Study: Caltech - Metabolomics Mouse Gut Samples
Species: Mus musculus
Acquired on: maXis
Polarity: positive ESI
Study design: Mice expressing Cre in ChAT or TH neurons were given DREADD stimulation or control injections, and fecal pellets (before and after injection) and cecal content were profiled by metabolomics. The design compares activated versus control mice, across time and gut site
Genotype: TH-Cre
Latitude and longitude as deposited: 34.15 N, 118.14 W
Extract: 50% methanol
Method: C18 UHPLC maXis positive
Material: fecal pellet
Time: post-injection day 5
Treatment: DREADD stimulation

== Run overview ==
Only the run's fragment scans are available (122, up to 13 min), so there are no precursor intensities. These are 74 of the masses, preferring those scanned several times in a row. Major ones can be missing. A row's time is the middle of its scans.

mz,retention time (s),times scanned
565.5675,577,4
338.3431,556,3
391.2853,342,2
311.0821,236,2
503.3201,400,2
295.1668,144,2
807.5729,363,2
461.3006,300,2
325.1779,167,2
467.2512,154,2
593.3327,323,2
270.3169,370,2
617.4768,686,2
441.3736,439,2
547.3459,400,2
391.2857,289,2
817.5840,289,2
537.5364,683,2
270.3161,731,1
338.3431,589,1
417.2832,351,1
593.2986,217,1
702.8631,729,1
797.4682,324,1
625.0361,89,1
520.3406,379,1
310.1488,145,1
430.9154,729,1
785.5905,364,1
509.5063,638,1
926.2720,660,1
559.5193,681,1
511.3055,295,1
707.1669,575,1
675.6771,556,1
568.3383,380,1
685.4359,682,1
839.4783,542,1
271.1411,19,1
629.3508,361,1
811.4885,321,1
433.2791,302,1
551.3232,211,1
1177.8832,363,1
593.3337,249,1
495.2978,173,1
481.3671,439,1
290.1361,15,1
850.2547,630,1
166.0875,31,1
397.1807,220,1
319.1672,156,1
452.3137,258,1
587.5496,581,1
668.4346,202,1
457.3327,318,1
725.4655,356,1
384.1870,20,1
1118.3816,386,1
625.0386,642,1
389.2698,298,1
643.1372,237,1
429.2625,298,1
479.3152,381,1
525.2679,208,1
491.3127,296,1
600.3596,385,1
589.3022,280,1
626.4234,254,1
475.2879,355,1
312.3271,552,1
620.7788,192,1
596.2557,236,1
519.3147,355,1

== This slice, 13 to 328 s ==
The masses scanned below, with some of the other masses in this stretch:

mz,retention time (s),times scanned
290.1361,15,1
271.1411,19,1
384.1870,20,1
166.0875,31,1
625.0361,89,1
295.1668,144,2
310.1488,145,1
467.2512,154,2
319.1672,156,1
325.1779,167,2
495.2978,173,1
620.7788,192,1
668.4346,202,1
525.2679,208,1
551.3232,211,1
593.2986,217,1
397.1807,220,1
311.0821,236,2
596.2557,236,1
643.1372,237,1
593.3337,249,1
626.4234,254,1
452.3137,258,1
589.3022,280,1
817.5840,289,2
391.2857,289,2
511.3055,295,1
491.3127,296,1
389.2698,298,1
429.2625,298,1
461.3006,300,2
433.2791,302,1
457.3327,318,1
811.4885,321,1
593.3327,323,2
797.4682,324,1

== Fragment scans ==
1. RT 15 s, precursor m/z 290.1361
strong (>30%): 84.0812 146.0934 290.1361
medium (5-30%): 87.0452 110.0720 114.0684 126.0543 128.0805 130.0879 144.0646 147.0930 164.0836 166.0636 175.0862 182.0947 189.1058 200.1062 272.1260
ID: Tentative composition C11H20N3O6+.
Fragment ions:
- m/z 84.0812 C5H10N+
- m/z 87.0452 C4H7O2+
- m/z 110.0720 C5H8N3+ (C6H12O6 lost)
- m/z 130.0879 C6H12NO2+ (C5H8N2O4 lost)
- m/z 146.0934 C5H12N3O2+ (C6H8O4 lost)
- m/z 147.0930 C9H11N2+
- m/z 164.0836 C8H10N3O+
- m/z 166.0636 C9H10O3+•
- m/z 272.1260 C11H18N3O5+ (H2O lost)
- m/z 290.1361 C11H20N3O6+ (precursor)

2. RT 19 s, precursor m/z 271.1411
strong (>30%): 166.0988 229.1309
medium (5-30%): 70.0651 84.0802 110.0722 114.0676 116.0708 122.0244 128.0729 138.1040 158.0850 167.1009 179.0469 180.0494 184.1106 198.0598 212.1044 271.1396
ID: C11H19N4O4+; most likely C11H18N4O4 as [M+H]+. No structure assigned.
Fragment ions:
- m/z 70.0651 C4H8N+
- m/z 110.0722 C5H8N3+ (C6H11NO4 lost)
- m/z 114.0676 C4H8N3O+ (C7H11NO3 lost)
- m/z 116.0708 C5H10NO2+ (C6H9N3O2 lost)
- m/z 122.0244 C6H4NO2+ (C5H15N3O2 lost)
- m/z 138.1040 C7H12N3+ (C4H7NO4 lost)
- m/z 158.0850 C10H10N2+•
- m/z 166.0988 C8H12N3O+ (C3H7NO3 lost)
- m/z 179.0469 C8H7N2O3+
- m/z 212.1044 C9H14N3O3+ (C2H5NO lost)
- m/z 229.1309 C9H17N4O3+ (C2H2O lost)
- m/z 271.1396 C11H19N4O4+ (precursor)
Candidates for C11H18N4O4 [M+H]+, with the chance of each:
- CC(=O)NC(CCCNc1nc(O)c(C)[nH]1)C(=O)O, p=50%
- other, p=50%

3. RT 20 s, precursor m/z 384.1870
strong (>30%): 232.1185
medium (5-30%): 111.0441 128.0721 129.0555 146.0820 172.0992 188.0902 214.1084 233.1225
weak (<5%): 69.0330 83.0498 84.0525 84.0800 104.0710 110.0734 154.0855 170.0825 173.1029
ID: Fragments with one fitting formula: 146.0820 C6H12NO3+, 128.0721 C6H10NO2+.

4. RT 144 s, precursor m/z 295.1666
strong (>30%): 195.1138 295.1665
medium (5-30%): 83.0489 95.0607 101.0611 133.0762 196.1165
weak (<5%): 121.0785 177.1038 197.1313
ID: The ion is C15H23N2O4+.
Fragment ions:
- m/z 83.0489 C5H7O+
- m/z 95.0607 C5H7N2+
- m/z 101.0611 C5H9O2+ (C10H14N2O2 lost)
- m/z 133.0762 C8H9N2+ (C7H14O4 lost)
- m/z 195.1138 C10H15N2O2+ (C5H8O2 lost)
- m/z 295.1665 C15H23N2O4+ (precursor)

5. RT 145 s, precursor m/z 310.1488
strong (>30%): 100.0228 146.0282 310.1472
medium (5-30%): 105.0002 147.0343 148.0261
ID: Tentative composition C16H24NO3S+.
Fragment ions:
- m/z 100.0228 C4H6NS+
- m/z 105.0002 C3H5O2S+
- m/z 146.0282 C5H8NO2S+ (C11H16O lost)
- m/z 310.1472 C16H24NO3S+ (precursor)
Candidates for C16H23NO3S [M+H]+, with the chance of each:
- CCC(C)(C)c1ccc(OCC2NC(C(=O)O)CS2)cc1, p=10%
- Cc1ccc(C(C)(C)C)c(OCC2NC(C(=O)O)CS2)c1, p=8%
- other, p=82%

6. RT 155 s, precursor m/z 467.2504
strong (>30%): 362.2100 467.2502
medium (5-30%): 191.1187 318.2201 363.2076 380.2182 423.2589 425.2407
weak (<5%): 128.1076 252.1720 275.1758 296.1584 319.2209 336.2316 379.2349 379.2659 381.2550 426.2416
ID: Tentative composition C22H35N4O7+.
Fragment ions:
- m/z 128.1076 C7H14NO+
- m/z 191.1187 C11H15N2O+
- m/z 252.1720 C13H22N3O2+
- m/z 275.1758 C16H23N2O2+ (C6H12N2O5 lost)
- m/z 318.2201 C18H28N3O2+ (C4H7NO5 lost)
- m/z 362.2100 C19H28N3O4+ (C3H7NO3 lost)
- m/z 363.2076 C20H29NO5+•
- m/z 379.2349 C19H31N4O4+ (C3H4O3 lost)
- m/z 380.2182 C19H30N3O5+ (C3H5NO2 lost)
- m/z 425.2407 C20H33N4O6+ (C2H2O lost)
- m/z 467.2502 C22H35N4O7+ (precursor)
Candidates for C22H34N4O7 [M+H]+, with the chance of each:
- CC(=O)NC(CCCCN=c1ccn(CCCCC(NC(C)=O)C(=O)O)c(C)c1O)C(=O)O, p=23%
- other, p=77%

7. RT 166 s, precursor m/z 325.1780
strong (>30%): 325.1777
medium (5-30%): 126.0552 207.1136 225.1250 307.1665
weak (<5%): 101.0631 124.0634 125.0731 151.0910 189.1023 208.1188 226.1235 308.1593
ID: C16H25N2O5+; most likely C16H24N2O5 as [M+H]+. No structure assigned. A better scan would help confirm this.
Fragment ions:
- m/z 126.0552 C6H8NO2+ (C10H17NO3 lost)
- m/z 207.1136 C11H15N2O2+ (C5H10O3 lost)
- m/z 225.1250 C11H17N2O3+ (C5H8O2 lost)
- m/z 226.1235 C15H16NO+
- m/z 307.1665 C16H23N2O4+ (H2O lost)
- m/z 325.1777 C16H25N2O5+ (precursor)
Candidates for C16H24N2O5 [M+H]+, with the chance of each:
- Z-DAP(BOC)-OL, CC(C)(C)OC(=O)NCC(CO)NC(=O)OCc1ccccc1, p=9%
- CC(C)(C)OC(=O)NC(CO)CNC(=O)OCc1ccccc1, p=6%
- other, p=85%

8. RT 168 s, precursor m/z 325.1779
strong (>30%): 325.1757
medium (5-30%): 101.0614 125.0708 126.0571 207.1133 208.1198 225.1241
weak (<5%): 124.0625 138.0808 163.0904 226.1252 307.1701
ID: C16H25N2O5+; most likely C16H24N2O5 as [M+H]+. No structure assigned. A better scan would help confirm this.
Fragment ions:
- m/z 125.0708 C6H9N2O+
- m/z 207.1133 C11H15N2O2+ (C5H10O3 lost)
- m/z 208.1198 C8H18NO5+ (C8H7N lost)
- m/z 225.1241 C11H17N2O3+ (C5H8O2 lost)
- m/z 325.1757 C16H25N2O5+ (precursor)
Candidates for C16H24N2O5 [M+H]+, with the chance of each:
- Z-DAP(BOC)-OL, CC(C)(C)OC(=O)NCC(CO)NC(=O)OCc1ccccc1, p=9%
- CC(C)(C)OC(=O)NC(CO)CNC(=O)OCc1ccccc1, p=6%
- other, p=85%

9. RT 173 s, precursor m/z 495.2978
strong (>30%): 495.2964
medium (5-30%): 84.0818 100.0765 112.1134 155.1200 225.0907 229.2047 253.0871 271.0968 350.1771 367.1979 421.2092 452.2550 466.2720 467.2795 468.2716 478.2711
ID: C28H39N4O4+; most likely C28H38N4O4 as [M+H]+. No structure assigned.
Fragment ions:
- m/z 84.0818 C5H10N+
- m/z 100.0765 C5H10NO+
- m/z 112.1134 C7H14N+
- m/z 225.0907 C13H11N3O+•
- m/z 229.2047 C11H25N4O+
- m/z 253.0871 C16H13O3+
- m/z 350.1771 C22H24NO3+ (C6H15N3O lost)
- m/z 452.2550 C26H34N3O4+ (C2H5N lost)
- m/z 466.2720 C27H36N3O4+ (CH3N lost)
- m/z 467.2795 C27H37N3O4+•
- m/z 478.2711 C28H36N3O4+ (NH3 lost)
- m/z 495.2964 C28H39N4O4+ (precursor)
Candidates for C28H38N4O4 [M+H]+, with the chance of each:
- O=C1CC2NCCCNCCCCN(CCCN1)C(=O)CCc1ccc(O)c(c1)Oc1ccc2cc1 (in silico), p=8%
- O=C1CC2NCCCNCCCCN(CCCN1)C(=O)C(Cc1ccc(O)cc1)c1cc2ccc1O (in silico), p=3%
- other, p=89%

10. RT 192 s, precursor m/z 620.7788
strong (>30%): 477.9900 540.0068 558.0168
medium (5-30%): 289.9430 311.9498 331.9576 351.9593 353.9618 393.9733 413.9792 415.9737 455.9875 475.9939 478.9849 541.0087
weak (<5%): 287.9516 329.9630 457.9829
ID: Reads as inorganic or metal-containing ion. A better scan would help confirm this.

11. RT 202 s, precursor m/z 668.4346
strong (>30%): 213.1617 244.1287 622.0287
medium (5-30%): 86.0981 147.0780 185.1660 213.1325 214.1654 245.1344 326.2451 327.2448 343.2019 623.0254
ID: C32H58N7O8+; most likely C32H57N7O8 as [M+H]+. No structure assigned.
Fragment ions:
- m/z 147.0780 C5H11N2O3+
- m/z 185.1660 C10H21N2O+
- m/z 213.1617 C11H21N2O2+
- m/z 244.1287 C8H16N6O3+•
- m/z 326.2451 C17H32N3O3+
- m/z 327.2448 C21H31N2O+

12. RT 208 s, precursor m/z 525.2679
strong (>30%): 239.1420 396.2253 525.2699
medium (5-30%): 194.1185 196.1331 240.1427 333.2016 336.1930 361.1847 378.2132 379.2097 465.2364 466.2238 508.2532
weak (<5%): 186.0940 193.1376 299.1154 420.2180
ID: Mass differences fit C5H7NO3 to 396.2253, C6H10O4 to 379.2097.

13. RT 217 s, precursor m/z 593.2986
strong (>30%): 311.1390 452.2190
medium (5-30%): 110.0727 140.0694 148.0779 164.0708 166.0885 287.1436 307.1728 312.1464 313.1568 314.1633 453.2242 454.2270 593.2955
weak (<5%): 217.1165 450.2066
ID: C32H41N4O7+; most likely C32H40N4O7 as [M+H]+. No structure assigned.
Fragment ions:
- m/z 110.0727 C5H8N3+
- m/z 164.0708 C9H10NO2+
- m/z 307.1728 C21H23O2+
- m/z 311.1390 C15H21NO6+•
- m/z 312.1464 C15H22NO6+
- m/z 313.1568 C18H21N2O3+
- m/z 314.1633 C15H24NO6+
- m/z 452.2190 C25H30N3O5+ (C7H11NO2 lost)
- m/z 593.2955 C32H41N4O7+ (precursor)

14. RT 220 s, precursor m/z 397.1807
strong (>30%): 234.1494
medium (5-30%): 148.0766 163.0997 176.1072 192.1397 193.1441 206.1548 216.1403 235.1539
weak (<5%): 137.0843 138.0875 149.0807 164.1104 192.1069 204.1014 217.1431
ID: Tentative composition C19H29N2O5S+.
Fragment ions:
- m/z 148.0766 C9H10NO+
- m/z 176.1072 C11H14NO+
- m/z 192.1397 C12H18NO+
- m/z 206.1548 C13H20NO+ (C6H9NO4S lost)
- m/z 216.1403 C14H18NO+ (C5H11NO4S lost)
- m/z 234.1494 C14H20NO2+ (C5H9NO3S lost)

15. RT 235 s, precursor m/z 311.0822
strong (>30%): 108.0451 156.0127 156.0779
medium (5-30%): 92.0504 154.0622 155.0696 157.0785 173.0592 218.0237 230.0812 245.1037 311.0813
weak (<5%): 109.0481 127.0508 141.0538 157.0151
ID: Likely Sulfadimethoxine, COc1cc(NS(=O)(=O)c2ccc(N)cc2)nc(OC)n1 (C12H14N4O4S, [M+H]+).
Fragment ions:
- m/z 92.0504 C6H6N+
- m/z 108.0451 C6H6NO+
- m/z 127.0508 C5H7N2O2+ (C7H8N2O2S lost)
- m/z 154.0622 C6H8N3O2+ (C6H7NO2S lost)
- m/z 156.0127 C6H6NO2S+ (C6H9N3O2 lost)
- m/z 156.0779 C6H10N3O2+ (C6H5NO2S lost)
- m/z 218.0237 C6H8N3O4S+ (C6H7N lost)
- m/z 245.1037 C12H13N4O2+ (H2O2S lost)
- m/z 311.0813 C12H15N4O4S+ (precursor)
Candidates for C12H14N4O4S [M+H]+, with the chance of each:
- Sulfadimethoxine, COc1cc(NS(=O)(=O)c2ccc(N)cc2)nc(OC)n1, p=79%
- sulphamoprine, COc1cc(OC)nc(NS(=O)(=O)c2ccc(N)cc2)n1, p=9%
- Sulfadoxine, COc1ncnc(NS(=O)(=O)c2ccc(N)cc2)c1OC, p=5%
- other, p=7%

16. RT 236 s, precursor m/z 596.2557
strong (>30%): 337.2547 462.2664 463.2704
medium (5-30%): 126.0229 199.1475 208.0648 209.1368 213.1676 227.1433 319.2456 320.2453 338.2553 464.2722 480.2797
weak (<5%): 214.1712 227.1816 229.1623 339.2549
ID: Tentatively 3-Sulfocholyltaurine, CC(CCC(=O)NCCS(=O)(=O)O)C1CCC2C3C(O)CC4CC(OS(=O)(=O)O)CCC4(C)C3CC(O)C12C or a related isomer (C26H45NO10S2, [M+H]+). Likely class: Steroids and steroid derivatives.
Fragment ions:
- m/z 126.0229 C2H8NO3S+
- m/z 208.0648 C7H14NO4S+
- m/z 209.1368 C13H21S+
- m/z 213.1676 C13H25S+
- m/z 227.1433 C16H19O+
- m/z 229.1623 C13H25OS+
- m/z 337.2547 C24H33O+
Candidates for C26H45NO10S2 [M+H]+, with the chance of each:
- 3-Sulfocholyltaurine, CC(CCC(=O)NCCS(=O)(=O)O)C1CCC2C3C(O)CC4CC(OS(=O)(=O)O)CCC4(C)C3CC(O)C12C, p=40%
- CC(CCC(=O)NCCS(=O)(=O)O)C1CCC2C3C(OS(=O)(=O)O)CC4CC(O)CCC4(C)C3CC(O)C12C, p=13%
- CC(CCC(=O)NCCS(=O)(=O)O)C1CCC2C3C(OS(=O)(=O)O)C(O)C4CC(O)CCC4(C)C3CCC12C, p=6%
- other, p=41%

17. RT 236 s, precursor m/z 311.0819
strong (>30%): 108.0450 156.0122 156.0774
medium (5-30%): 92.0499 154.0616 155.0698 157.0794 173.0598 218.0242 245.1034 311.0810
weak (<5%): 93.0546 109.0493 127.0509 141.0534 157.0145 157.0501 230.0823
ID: Likely Sulfadimethoxine, COc1cc(NS(=O)(=O)c2ccc(N)cc2)nc(OC)n1 (C12H14N4O4S, [M+H]+). Likely class: Benzene and substituted derivatives.
Fragment ions:
- m/z 92.0499 C6H6N+
- m/z 108.0450 C6H6NO+
- m/z 127.0509 C5H7N2O2+ (C7H8N2O2S lost)
- m/z 154.0616 C6H8N3O2+ (C6H7NO2S lost)
- m/z 156.0122 C6H6NO2S+ (C6H9N3O2 lost)
- m/z 156.0774 C6H10N3O2+ (C6H5NO2S lost)
- m/z 218.0242 C6H8N3O4S+ (C6H7N lost)
- m/z 245.1034 C12H13N4O2+ (H2O2S lost)
- m/z 311.0810 C12H15N4O4S+ (precursor)
Candidates for C12H14N4O4S [M+H]+, with the chance of each:
- Sulfadimethoxine, COc1cc(NS(=O)(=O)c2ccc(N)cc2)nc(OC)n1, p=79%
- sulphamoprine, COc1cc(OC)nc(NS(=O)(=O)c2ccc(N)cc2)n1, p=9%
- Sulfadoxine, COc1ncnc(NS(=O)(=O)c2ccc(N)cc2)c1OC, p=5%
- other, p=7%

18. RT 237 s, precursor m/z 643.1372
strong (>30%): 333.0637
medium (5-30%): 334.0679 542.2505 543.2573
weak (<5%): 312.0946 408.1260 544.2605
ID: Elutes with scan 15, and the two masses fit one molecule, C12H14N4O4S, as [M+H]+ there and [2M+Na]+ here. The ion is then C24H28N8NaO8S2+.

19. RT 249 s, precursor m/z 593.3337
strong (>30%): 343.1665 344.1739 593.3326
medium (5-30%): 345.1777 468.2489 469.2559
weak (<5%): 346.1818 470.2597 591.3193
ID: C33H45N4O6+; most likely C33H44N4O6 as [M+H]+. No structure assigned. Likely class: Tetrapyrroles and derivatives.
Fragment ions:
- m/z 343.1665 C19H23N2O4+
- m/z 344.1739 C19H24N2O4+•
- m/z 593.3326 C33H45N4O6+ (precursor)
Candidates for C33H44N4O6 [M+H]+, with the chance of each:
- CCC1=C(C)C(Cc2[nH]c(C=C3N=C(CC4NC(=O)C(C)C4CC)C(C)=C3CCC(=O)O)c(CCC(=O)O)c2C)NC1=O (in silico), p=16%
- other, p=84%

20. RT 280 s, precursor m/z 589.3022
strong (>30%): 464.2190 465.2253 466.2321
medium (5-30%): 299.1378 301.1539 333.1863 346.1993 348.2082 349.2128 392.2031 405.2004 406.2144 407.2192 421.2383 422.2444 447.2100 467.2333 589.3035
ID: C33H41N4O6+; most likely C33H40N4O6 as [M+H]+. No structure assigned.
Fragment ions:
- m/z 299.1378 C12H19N4O5+
- m/z 333.1863 C23H25O2+
- m/z 346.1993 C15H28N3O6+
- m/z 348.2082 C22H26N3O+
- m/z 349.2128 C19H29N2O4+
- m/z 392.2031 C28H26NO+ (C5H15N3O5 lost)
- m/z 406.2144 C24H28N3O3+ (C9H13NO3 lost)
- m/z 447.2100 C30H27N2O2+
- m/z 464.2190 C26H30N3O5+ (C7H11NO lost)
- m/z 589.3035 C33H41N4O6+ (precursor)
Candidates for C33H40N4O6 [M+H]+, with the chance of each:
- CC=C1C(=CC2=NC(=Cc3[nH]c(CC4NC(=O)C(CC)=C4C)c(C)c3CCC(=O)O)C(CCC(=O)O)=C2C)NC(=O)C1C (in silico), p=13%
- other, p=87%

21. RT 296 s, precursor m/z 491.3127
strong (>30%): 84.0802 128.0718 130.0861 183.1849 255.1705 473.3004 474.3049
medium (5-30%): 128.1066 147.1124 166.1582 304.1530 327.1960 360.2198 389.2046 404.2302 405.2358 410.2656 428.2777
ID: Fragments with one fitting formula: 128.0718 C6H10NO2+.

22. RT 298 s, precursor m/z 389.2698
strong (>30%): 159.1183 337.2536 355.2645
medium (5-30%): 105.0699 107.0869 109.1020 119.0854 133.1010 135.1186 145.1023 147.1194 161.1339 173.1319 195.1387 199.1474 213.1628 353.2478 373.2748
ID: The ion is C24H37O4+. Likely class: Steroids and steroid derivatives.
Fragment ions:
- m/z 105.0699 C8H9+
- m/z 107.0869 C8H11+
- m/z 109.1020 C8H13+
- m/z 119.0854 C9H11+
- m/z 133.1010 C10H13+
- m/z 135.1186 C10H15+
- m/z 145.1023 C11H13+
- m/z 159.1183 C12H15+
- m/z 161.1339 C12H17+
- m/z 195.1387 C12H19O2+ (C12H18O2 lost)
- m/z 353.2478 C24H33O2+ (2 H2O lost)

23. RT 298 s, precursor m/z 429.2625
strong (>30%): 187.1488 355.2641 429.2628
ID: The ion is C24H38NaO5+. A better scan would help confirm this.
Fragment ions:
- m/z 187.1488 C14H19+
- m/z 355.2641 C22H36NaO2+ (C2H2O3 lost)
- m/z 429.2628 C24H38NaO5+ (precursor)

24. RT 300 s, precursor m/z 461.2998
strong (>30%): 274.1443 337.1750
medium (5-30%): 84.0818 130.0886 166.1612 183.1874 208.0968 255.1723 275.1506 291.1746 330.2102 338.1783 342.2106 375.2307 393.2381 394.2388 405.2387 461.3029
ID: Mass differences fit C4H8 to 405.2387, C5H8 to 393.2381. Fragments with one fitting formula: 84.0818 C5H10N+.

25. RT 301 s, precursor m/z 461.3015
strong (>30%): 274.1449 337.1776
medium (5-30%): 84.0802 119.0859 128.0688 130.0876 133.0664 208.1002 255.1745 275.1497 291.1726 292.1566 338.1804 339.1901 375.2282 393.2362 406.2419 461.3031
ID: C26H41N2O5+; most likely C26H40N2O5 as [M+H]+. No structure assigned.
Fragment ions:
- m/z 119.0859 C9H11+
- m/z 130.0876 C6H12NO2+
- m/z 133.0664 C9H9O+
- m/z 208.1002 C14H12N2+•
- m/z 255.1745 C18H23O+
- m/z 274.1449 C16H20NO3+ (C10H21NO2 lost)
- m/z 291.1726 C16H23N2O3+ (C10H18O2 lost)
- m/z 292.1566 C16H22NO4+ (C10H19NO lost)
- m/z 337.1776 C17H25N2O5+ (C9H16 lost)
- m/z 375.2282 C21H31N2O4+ (C5H10O lost)
- m/z 461.3031 C26H41N2O5+ (precursor)

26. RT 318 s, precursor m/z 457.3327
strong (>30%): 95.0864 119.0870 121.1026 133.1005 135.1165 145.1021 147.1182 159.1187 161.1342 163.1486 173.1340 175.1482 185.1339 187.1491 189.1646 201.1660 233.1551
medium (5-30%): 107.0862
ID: Level 3: related to the [M+H]+ ion of Platanic acid, CC(=O)C1CCC2(C(=O)O)CCC3(C)C(CCC4C5(C)CCC(O)C(C)(C)C5CCC43C)C12, with -H2 (-2.0157 Da). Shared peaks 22, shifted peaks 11. Formula C29H44O4, [M+H]+. The formula is firmer than the structure.
Fragment ions:
- m/z 95.0864 C7H11+
- m/z 107.0862 C8H11+
- m/z 119.0870 C9H11+
- m/z 121.1026 C9H13+
- m/z 145.1021 C11H13+
- m/z 147.1182 C11H15+
- m/z 159.1187 C12H15+
- m/z 161.1342 C12H17+
- m/z 163.1486 C12H19+
- m/z 173.1340 C13H17+
- m/z 175.1482 C13H19+
- m/z 185.1339 C14H17+
- m/z 187.1491 C14H19+
- m/z 189.1646 C14H21+
- m/z 201.1660 C15H21+
- m/z 233.1551 C15H21O2+

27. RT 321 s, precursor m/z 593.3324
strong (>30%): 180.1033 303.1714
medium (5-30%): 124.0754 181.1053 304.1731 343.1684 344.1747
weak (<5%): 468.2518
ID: Tentatively Urobilinogen, CCC1=C(C)C(Cc2[nH]c(Cc3[nH]c(CC4NC(=O)C(C)=C4CC)c(C)c3CCC(=O)O)c(CCC(=O)O)c2C)NC1=O (C33H44N4O6, [M+H]+). Likely class: Tetrapyrroles and derivatives.
Fragment ions:
- m/z 180.1033 C10H14NO2+
- m/z 303.1714 C17H23N2O3+
- m/z 343.1684 C19H23N2O4+
Candidates for C33H44N4O6 [M+H]+, with the chance of each:
- Urobilinogen, CCC1=C(C)C(Cc2[nH]c(Cc3[nH]c(CC4NC(=O)C(C)=C4CC)c(C)c3CCC(=O)O)c(CCC(=O)O)c2C)NC1=O, p=65%
- CCC1=C(C)C(Cc2[nH]c(Cc3[nH]c(CC4NC(=O)C(CC)=C4C)c(C)c3CCC(=O)O)c(CCC(=O)O)c2C)NC1=O, p=6%
- other, p=29%

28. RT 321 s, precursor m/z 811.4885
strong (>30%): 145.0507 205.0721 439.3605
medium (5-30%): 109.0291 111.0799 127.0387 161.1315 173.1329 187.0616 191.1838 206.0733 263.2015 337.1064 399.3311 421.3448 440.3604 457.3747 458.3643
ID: C43H71O14+; most likely C43H70O14 as [M+H]+. No structure assigned.
Fragment ions:
- m/z 109.0291 C6H5O2+
- m/z 145.0507 C6H9O4+
- m/z 173.1329 C13H17+
- m/z 187.0616 C8H11O5+
- m/z 205.0721 C8H13O6+
- m/z 263.2015 C17H27O2+
- m/z 439.3605 C30H47O2+

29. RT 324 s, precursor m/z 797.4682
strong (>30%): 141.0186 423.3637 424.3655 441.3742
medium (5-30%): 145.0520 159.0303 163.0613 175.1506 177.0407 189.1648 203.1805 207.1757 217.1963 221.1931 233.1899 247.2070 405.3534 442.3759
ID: Tentatively Soyasaponin III, CC1(C)CC(O)C2(C)CCC3(C)C(=CCC4C5(C)CCC(OC6OC(C(=O)O)C(O)C(O)C6OC6OC(CO)C(O)C(O)C6O)C(C)(CO)C5CCC43C)C2C1 or a related isomer (C42H68O14, [M+H]+). Likely class: Prenol lipids.
Fragment ions:
- m/z 141.0186 C6H5O4+
- m/z 159.0303 C6H7O5+
- m/z 163.0613 C6H11O5+
- m/z 177.0407 C6H9O6+
- m/z 189.1648 C14H21+
- m/z 203.1805 C15H23+
- m/z 207.1757 C14H23O+
- m/z 217.1963 C16H25+
- m/z 247.2070 C17H27O+
- m/z 405.3534 C30H45+
- m/z 423.3637 C30H47O+
- m/z 441.3742 C30H49O2+

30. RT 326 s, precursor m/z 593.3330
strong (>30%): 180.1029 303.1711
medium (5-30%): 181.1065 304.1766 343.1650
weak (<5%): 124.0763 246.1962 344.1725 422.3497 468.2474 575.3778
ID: Tentatively Urobilinogen, CCC1=C(C)C(Cc2[nH]c(Cc3[nH]c(CC4NC(=O)C(C)=C4CC)c(C)c3CCC(=O)O)c(CCC(=O)O)c2C)NC1=O (C33H44N4O6, [M+H]+).
Fragment ions:
- m/z 124.0763 C7H10NO+
- m/z 180.1029 C10H14NO2+
- m/z 303.1711 C17H23N2O3+
- m/z 343.1650 C14H23N4O6+
Candidates for C33H44N4O6 [M+H]+, with the chance of each:
- Urobilinogen, CCC1=C(C)C(Cc2[nH]c(Cc3[nH]c(CC4NC(=O)C(C)=C4CC)c(C)c3CCC(=O)O)c(CCC(=O)O)c2C)NC1=O, p=64%
- CCC1=C(C)C(Cc2[nH]c(Cc3[nH]c(CC4NC(=O)C(CC)=C4C)c(C)c3CCC(=O)O)c(CCC(=O)O)c2C)NC1=O, p=6%
- other, p=30%

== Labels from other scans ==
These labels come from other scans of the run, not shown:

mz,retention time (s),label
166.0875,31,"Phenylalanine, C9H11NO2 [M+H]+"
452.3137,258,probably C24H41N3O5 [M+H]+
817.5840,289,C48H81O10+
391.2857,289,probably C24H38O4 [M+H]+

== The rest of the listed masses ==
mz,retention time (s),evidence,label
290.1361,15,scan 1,tentatively C11H20N3O6+
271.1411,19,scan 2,probably C11H18N4O4 [M+H]+
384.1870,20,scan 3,unknown
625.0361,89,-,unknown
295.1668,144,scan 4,C15H23N2O4+
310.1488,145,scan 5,tentatively C16H24NO3S+
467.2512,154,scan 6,tentatively C22H35N4O7+
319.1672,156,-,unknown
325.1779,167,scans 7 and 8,probably C16H24N2O5 [M+H]+
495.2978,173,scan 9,probably C28H38N4O4 [M+H]+
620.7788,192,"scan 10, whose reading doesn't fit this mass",unknown
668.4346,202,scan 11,probably C32H57N7O8 [M+H]+
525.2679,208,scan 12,unknown
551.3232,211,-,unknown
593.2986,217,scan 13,probably C32H40N4O7 [M+H]+
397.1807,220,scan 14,tentatively C19H29N2O5S+
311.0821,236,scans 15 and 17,"likely Sulfadimethoxine, C12H14N4O4S [M+H]+, often an added standard"
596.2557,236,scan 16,"tentatively 3-Sulfocholyltaurine or an isomer, C26H45NO10S2 [M+H]+"
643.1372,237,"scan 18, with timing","probably [2M+Na]+ of the molecule that gives 311.0821 (likely Sulfadimethoxine), often an added standard"
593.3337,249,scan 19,probably C33H44N4O6 [M+H]+
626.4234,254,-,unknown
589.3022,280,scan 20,probably C33H40N4O6 [M+H]+
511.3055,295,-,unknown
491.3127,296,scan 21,unknown
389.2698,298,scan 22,C24H37O4+
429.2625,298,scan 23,probably C24H38NaO5+
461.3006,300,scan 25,probably C26H40N2O5 [M+H]+
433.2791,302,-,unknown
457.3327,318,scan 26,probably C29H44O4 [M+H]+
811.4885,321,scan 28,probably C43H70O14 [M+H]+
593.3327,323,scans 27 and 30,"tentatively Urobilinogen, C33H44N4O6 [M+H]+"
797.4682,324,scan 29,"tentatively Soyasaponin III or an isomer, C42H68O14 [M+H]+"

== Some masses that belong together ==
- At 236 s, 2 masses probably come from one molecule, likely Sulfadimethoxine (C12H14N4O4S), often an added standard: 311.0821 [M+H]+ and 643.1372 [2M+Na]+.